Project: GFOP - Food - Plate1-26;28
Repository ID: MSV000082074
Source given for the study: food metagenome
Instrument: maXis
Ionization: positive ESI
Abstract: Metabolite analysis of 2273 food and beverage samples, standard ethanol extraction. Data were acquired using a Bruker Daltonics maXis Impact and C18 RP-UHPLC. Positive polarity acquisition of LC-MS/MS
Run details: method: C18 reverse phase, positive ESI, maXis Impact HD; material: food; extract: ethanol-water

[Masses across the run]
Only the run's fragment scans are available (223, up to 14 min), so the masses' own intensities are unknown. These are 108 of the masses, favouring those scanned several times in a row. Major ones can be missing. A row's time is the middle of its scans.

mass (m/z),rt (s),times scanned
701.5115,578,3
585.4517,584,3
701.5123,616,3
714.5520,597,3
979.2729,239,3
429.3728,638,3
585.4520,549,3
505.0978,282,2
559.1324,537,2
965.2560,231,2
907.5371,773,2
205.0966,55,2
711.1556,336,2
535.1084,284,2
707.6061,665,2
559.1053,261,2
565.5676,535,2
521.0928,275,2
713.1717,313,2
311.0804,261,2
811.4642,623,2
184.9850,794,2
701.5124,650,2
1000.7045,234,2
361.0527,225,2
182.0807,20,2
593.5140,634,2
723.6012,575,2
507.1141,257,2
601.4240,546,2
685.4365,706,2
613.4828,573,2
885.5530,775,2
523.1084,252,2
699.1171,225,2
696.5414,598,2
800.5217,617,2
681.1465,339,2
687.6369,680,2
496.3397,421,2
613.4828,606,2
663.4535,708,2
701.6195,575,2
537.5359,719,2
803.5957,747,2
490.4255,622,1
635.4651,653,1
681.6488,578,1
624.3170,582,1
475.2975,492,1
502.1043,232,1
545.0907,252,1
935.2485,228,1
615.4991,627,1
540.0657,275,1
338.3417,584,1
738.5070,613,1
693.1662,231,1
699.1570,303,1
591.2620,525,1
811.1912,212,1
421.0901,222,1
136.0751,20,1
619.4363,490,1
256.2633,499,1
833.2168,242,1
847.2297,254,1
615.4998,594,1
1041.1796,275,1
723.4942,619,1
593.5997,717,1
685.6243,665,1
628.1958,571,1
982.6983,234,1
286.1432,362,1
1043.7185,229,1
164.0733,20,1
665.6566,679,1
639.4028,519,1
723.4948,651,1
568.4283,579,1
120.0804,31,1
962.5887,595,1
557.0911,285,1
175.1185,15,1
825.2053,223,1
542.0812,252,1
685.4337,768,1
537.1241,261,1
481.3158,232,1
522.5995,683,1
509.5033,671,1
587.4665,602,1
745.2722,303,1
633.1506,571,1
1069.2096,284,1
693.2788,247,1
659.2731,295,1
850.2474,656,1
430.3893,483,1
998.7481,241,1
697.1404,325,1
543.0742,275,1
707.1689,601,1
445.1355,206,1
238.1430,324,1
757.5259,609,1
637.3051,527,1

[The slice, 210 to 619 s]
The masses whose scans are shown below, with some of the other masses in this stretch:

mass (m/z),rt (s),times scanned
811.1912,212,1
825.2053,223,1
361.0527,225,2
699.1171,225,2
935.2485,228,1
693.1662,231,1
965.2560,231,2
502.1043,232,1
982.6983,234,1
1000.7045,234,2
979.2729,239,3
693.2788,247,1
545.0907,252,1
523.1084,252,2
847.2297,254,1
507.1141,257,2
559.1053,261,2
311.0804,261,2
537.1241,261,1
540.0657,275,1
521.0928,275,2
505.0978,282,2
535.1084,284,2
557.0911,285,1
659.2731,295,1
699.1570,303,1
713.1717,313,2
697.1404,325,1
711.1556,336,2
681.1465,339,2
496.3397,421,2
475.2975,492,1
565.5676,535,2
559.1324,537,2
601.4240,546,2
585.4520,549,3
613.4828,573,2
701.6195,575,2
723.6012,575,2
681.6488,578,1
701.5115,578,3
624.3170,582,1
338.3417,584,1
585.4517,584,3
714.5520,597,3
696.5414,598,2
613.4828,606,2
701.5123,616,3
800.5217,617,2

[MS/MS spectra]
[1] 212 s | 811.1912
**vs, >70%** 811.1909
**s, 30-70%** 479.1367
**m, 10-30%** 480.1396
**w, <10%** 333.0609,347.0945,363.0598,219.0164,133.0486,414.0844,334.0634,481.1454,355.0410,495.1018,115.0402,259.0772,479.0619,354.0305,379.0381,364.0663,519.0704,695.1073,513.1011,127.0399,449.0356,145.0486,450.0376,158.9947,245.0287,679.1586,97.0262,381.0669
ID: [M+Na]+ of C33H40O22; a weak lead is COc1c(O)cc2oc(-c3ccc(O)c(O)c3)c(OC3OC(COC4OC(CO)C(O)C(O)C4O)C(O)C(O)C3OC3OCC(O)(CO)C3O)c(=O)c2c1O or something close to it. Likely class: Flavonoids.
Possible structures for C33H40O22 [M+Na]+ (probability): 28% COc1c(O)cc2oc(-c3ccc(O)c(O)c3)c(OC3OC(COC4OC(CO)C(O)C(O)C4O)C(O)C(O)C3OC3OCC(O)(CO)C3O)c(=O)c2c1O | 72% not listed

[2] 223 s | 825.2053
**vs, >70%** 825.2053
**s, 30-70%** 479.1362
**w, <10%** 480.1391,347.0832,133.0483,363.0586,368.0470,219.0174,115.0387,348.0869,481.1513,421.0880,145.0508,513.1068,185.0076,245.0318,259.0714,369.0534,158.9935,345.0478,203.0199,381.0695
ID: [M+Na]+ of C34H42O22. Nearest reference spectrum 3-O-[b-D-Apiofuranosyl-(1-2)-[b-D-glucopyranosyl-(, COc1cc(-c2oc3cc(O)c(OC)c(O)c3c(=O)c2OC2OC(COC3OC(CO)C(O)C(O)C3O)C(O)C(O)C2OC2OCC(O)(CO)C2O)ccc1O; the fit is partial, so an isomer is as likely.

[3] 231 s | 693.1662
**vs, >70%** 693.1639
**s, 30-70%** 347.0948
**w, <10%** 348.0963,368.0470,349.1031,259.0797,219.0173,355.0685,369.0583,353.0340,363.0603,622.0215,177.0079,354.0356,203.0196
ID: Ion C29H34NaO18+, likely [M+Na]+ of C29H34O18; structure open. Likely class: Flavonoids.
Possible structures for C29H34O18 [M+Na]+ (probability): 11% COc1cc(-c2oc3cc(O)c(OC)c(O)c3c(=O)c2OC2OC(COC3OC(CO)C(O)C(O)C3O)C(O)C(O)C2O)ccc1O | 7% COc1cc(-c2oc3cc(O)cc(O)c3c(=O)c2OC2OC(COC3OC(CO)C(O)C(O)C3O)C(O)C(O)C2O)cc(OC)c1O | 82% not listed

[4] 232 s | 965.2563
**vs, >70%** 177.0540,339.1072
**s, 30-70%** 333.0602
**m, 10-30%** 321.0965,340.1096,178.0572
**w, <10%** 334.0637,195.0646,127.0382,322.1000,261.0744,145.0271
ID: Fragments: 339.1072 C16H19O8+, 333.0602 C16H13O8+, 177.0540 C10H9O3+. Ion formula C43H49O25+; adduct and structure open.

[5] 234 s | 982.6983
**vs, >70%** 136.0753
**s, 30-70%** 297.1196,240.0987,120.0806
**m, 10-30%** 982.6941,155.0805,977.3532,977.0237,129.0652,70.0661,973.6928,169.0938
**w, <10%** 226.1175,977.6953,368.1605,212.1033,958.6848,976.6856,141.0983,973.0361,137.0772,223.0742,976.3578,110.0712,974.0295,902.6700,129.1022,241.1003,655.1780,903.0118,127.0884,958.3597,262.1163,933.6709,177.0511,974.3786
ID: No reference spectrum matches. No formula scored well. By mass alone: 129.1022 C6H13N2O+, 129.0652 C5H9N2O2+, 120.0806 C8H10N+. Commonly read as 120.0806 (phenylalanine immonium), though other structures fit.

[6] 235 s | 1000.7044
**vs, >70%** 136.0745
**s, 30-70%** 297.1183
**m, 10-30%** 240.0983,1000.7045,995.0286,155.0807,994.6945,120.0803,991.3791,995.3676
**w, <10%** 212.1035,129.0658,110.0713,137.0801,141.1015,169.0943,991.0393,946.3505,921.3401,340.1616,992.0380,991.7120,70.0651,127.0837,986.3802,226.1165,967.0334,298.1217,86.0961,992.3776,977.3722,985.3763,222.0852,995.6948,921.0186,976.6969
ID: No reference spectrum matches. No formula scored well. By mass alone: 120.0803 C8H10N+, 70.0651 C4H8N+.

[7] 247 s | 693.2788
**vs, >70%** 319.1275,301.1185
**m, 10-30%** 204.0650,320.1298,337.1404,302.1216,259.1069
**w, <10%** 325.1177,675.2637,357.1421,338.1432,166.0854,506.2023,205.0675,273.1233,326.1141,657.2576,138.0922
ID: Ion C35H41N4O11+, likely [M+H]+ of C35H40N4O11; structure open.
Possible structures for C35H40N4O11 [M+H]+ (probability): 11% COC(=O)C1C(=O)c2c([nH]c(Cc3[nH]c(C=O)c(C)c3CCO)c2C)C1c1[nH]c(C=C2NC(=O)C(C(O)CO)=C2CO)c(C)c1CCC(=O)O (in silico) | 89% not listed

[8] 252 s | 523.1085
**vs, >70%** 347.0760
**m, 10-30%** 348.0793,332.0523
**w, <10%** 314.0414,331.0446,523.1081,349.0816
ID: Peaks explained: 347.0760 C17H15O8+, 331.0446 C16H11O8+. Ion C23H23O14+, likely [M+H]+ of C23H22O14; structure open. Likely class: Flavonoids.
Possible structures for C23H22O14 [M+H]+ (probability): 10% Spinatoside, COc1c(O)cc2oc(-c3ccc(OC4OC(C(=O)O)C(O)C(O)C4O)c(O)c3)c(OC)c(=O)c2c1O | 4% COc1c(O)cc2oc(-c3ccc(O)c(OC4OC(C(=O)O)C(O)C(O)C4O)c3)c(OC)c(=O)c2c1O | 86% not listed

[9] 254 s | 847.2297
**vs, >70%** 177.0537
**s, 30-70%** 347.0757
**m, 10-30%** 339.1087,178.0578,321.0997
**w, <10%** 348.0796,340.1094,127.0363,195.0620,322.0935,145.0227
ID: Ion formula C39H43O21+; adduct and structure open.

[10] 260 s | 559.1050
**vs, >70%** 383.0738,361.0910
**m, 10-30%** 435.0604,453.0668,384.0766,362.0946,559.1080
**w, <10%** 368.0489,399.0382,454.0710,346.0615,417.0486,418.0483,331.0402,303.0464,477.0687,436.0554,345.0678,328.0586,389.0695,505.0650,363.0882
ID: Ion C24H24NaO14+, likely [M+Na]+ of C24H24O14; structure open.

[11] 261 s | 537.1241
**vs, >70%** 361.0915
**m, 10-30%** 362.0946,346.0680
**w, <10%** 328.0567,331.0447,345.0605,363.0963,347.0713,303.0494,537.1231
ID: Appears at about the same time as scan 10, and together they fit one molecule, C24H24O14, as [M+Na]+ there and [M+H]+ here. That would make the ion C24H25O14+.

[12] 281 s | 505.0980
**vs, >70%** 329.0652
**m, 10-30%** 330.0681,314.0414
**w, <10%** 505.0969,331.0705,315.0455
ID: Ion C23H21O13+, likely [M+H]+ of C23H20O13; structure open.

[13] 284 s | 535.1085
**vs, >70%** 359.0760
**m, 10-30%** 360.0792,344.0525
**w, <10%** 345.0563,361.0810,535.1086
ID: Ion C24H23O14+, likely [M+H]+ of C24H22O14; structure open. Likely class: Flavonoids.
Possible structures for C24H22O14 [M+H]+ (probability): 13% COc1cc(-c2oc3cc4c(c(O)c3c(=O)c2OC)OCO4)ccc1OC1OC(C(=O)O)C(O)C(O)C1O | 87% not listed

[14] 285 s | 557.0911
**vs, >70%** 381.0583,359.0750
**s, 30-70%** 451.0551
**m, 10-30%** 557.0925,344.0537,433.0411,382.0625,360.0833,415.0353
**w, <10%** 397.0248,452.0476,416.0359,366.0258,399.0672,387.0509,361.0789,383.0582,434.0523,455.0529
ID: Appears at about the same time as scan 13, and together they fit one molecule, C24H22O14, as [M+H]+ there and [M+Na]+ here. That would make the ion C24H22NaO14+.

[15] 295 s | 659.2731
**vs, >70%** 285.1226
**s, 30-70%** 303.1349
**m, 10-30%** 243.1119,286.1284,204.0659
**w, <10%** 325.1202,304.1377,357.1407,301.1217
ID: Fragments: 285.1226 C16H17N2O3+, 243.1119 C14H15N2O2+. Ion C35H39N4O9+, likely [M+H]+ of C35H38N4O9; structure open. Likely class: Tetrapyrroles and derivatives.
Possible structures for C35H38N4O9 [M+H]+ (probability): 20% COC(=O)C1C(=O)c2c([nH]c(Cc3[nH]c(C=O)c(C)c3CCO)c2C)C1c1[nH]c(C=C2NC(=O)C(C3CO3)=C2C)c(C)c1CCC(=O)O (in silico) | 80% not listed

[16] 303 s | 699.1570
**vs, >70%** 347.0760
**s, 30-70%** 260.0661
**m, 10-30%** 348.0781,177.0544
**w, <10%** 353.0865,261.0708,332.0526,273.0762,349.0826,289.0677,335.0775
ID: Ion formula C33H31O17+; adduct and structure open. Likely class: Flavonoids.

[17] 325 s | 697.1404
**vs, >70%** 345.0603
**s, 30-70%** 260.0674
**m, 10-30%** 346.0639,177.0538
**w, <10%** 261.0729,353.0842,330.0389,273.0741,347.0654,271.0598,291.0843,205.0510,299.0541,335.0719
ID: Ion formula C33H29O17+; adduct and structure open.

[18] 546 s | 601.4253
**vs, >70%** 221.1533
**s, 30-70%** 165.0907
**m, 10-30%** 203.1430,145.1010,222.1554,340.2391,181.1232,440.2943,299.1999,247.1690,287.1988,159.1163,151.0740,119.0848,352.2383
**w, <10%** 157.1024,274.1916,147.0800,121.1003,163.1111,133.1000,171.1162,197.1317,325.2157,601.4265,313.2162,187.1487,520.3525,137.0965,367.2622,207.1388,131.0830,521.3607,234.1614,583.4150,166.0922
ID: Ion formula C40H57O4+; adduct and structure open. Likely class: Prenol lipids.

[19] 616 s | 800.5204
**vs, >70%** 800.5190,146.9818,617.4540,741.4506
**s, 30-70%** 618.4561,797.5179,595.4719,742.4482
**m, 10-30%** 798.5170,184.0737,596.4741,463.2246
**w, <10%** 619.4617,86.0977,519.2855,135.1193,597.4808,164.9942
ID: Ion formula C44H76NNaO8P+; adduct and structure open. Likely class: Glycerophospholipids.

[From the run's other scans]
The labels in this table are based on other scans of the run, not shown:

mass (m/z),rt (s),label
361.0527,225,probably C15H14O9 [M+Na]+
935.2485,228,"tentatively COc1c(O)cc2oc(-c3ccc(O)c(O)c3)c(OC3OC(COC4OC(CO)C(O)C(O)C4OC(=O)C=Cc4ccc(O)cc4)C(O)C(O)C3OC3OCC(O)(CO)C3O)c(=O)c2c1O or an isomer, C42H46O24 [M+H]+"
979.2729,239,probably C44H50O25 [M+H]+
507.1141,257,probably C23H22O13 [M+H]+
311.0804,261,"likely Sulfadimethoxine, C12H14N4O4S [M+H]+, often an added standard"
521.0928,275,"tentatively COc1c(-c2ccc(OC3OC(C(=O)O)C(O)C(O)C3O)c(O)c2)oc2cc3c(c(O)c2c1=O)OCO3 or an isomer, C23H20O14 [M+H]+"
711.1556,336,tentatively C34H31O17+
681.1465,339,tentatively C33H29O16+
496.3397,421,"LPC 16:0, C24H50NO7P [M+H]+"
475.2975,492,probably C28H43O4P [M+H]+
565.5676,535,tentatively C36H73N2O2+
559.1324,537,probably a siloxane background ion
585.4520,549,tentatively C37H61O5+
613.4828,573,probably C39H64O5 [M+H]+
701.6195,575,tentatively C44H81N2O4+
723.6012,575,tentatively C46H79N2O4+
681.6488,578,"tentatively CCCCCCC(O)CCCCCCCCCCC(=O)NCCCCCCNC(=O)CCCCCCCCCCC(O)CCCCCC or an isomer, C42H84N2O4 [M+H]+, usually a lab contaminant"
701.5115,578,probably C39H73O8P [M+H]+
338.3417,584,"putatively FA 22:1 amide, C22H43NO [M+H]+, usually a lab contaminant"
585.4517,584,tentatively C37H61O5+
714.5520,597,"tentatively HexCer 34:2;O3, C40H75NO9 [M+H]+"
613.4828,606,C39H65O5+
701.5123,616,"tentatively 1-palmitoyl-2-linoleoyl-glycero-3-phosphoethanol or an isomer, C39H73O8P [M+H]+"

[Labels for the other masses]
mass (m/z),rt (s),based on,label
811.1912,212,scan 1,"tentatively COc1c(O)cc2oc(-c3ccc(O)c(O)c3)c(OC3OC(COC4OC(CO)C(O)C(O)C4O)C(O)C(O)C3OC3OCC(O)(CO)C3O)c(=O)c2c1O or an isomer, C33H40O22 [M+Na]+"
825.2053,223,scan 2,"tentatively 3-O-[b-D-Apiofuranosyl-(1-2)-[b-D-glucopyranosyl-( or an isomer, C34H42O22 [M+Na]+"
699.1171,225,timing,probably [2M+Na]+ of the molecule that gives 361.0527 (C15H14O9)
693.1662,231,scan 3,probably C29H34O18 [M+Na]+
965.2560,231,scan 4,C43H49O25+
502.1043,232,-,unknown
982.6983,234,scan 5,unknown
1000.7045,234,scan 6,unknown
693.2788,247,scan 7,probably C35H40N4O11 [M+H]+
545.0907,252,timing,probably [M+Na]+ of the molecule that gives 523.1084 (C23H22O14)
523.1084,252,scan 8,probably C23H22O14 [M+H]+
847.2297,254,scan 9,C39H43O21+
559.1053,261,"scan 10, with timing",probably [M+Na]+ of the molecule that gives 537.1241 (C24H24O14)
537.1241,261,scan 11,probably C24H24O14 [M+H]+
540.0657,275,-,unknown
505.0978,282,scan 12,probably C23H20O13 [M+H]+
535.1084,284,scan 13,probably C24H22O14 [M+H]+
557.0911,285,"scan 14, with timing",probably [M+Na]+ of the molecule that gives 535.1084 (C24H22O14)
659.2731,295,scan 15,probably C35H38N4O9 [M+H]+
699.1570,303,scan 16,C33H31O17+
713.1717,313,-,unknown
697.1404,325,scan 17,C33H29O17+
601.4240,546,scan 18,C40H57O4+
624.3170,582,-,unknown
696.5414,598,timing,probably [M+H-H2O]+ of the molecule that gives 714.5520 (tentatively HexCer 34:2;O3)
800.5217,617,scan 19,C44H76NNaO8P+

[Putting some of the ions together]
- At 225 s, 2 masses probably come from one molecule, C15H14O9: 361.0527 [M+Na]+ and 699.1171 [2M+Na]+.
- At 252 s, 2 masses probably come from one molecule, C23H22O14: 523.1084 [M+H]+ and 545.0907 [M+Na]+.
- At 261 s, 2 masses probably come from one molecule, C24H24O14: 537.1241 [M+H]+ and 559.1053 [M+Na]+.
- At 284 s, 2 masses probably come from one molecule, C24H22O14: 535.1084 [M+H]+ and 557.0911 [M+Na]+.
- At 597 s, 2 masses probably come from one molecule, tentatively HexCer 34:2;O3 (C40H75NO9): 714.5520 [M+H]+ and 696.5414 [M+H-H2O]+.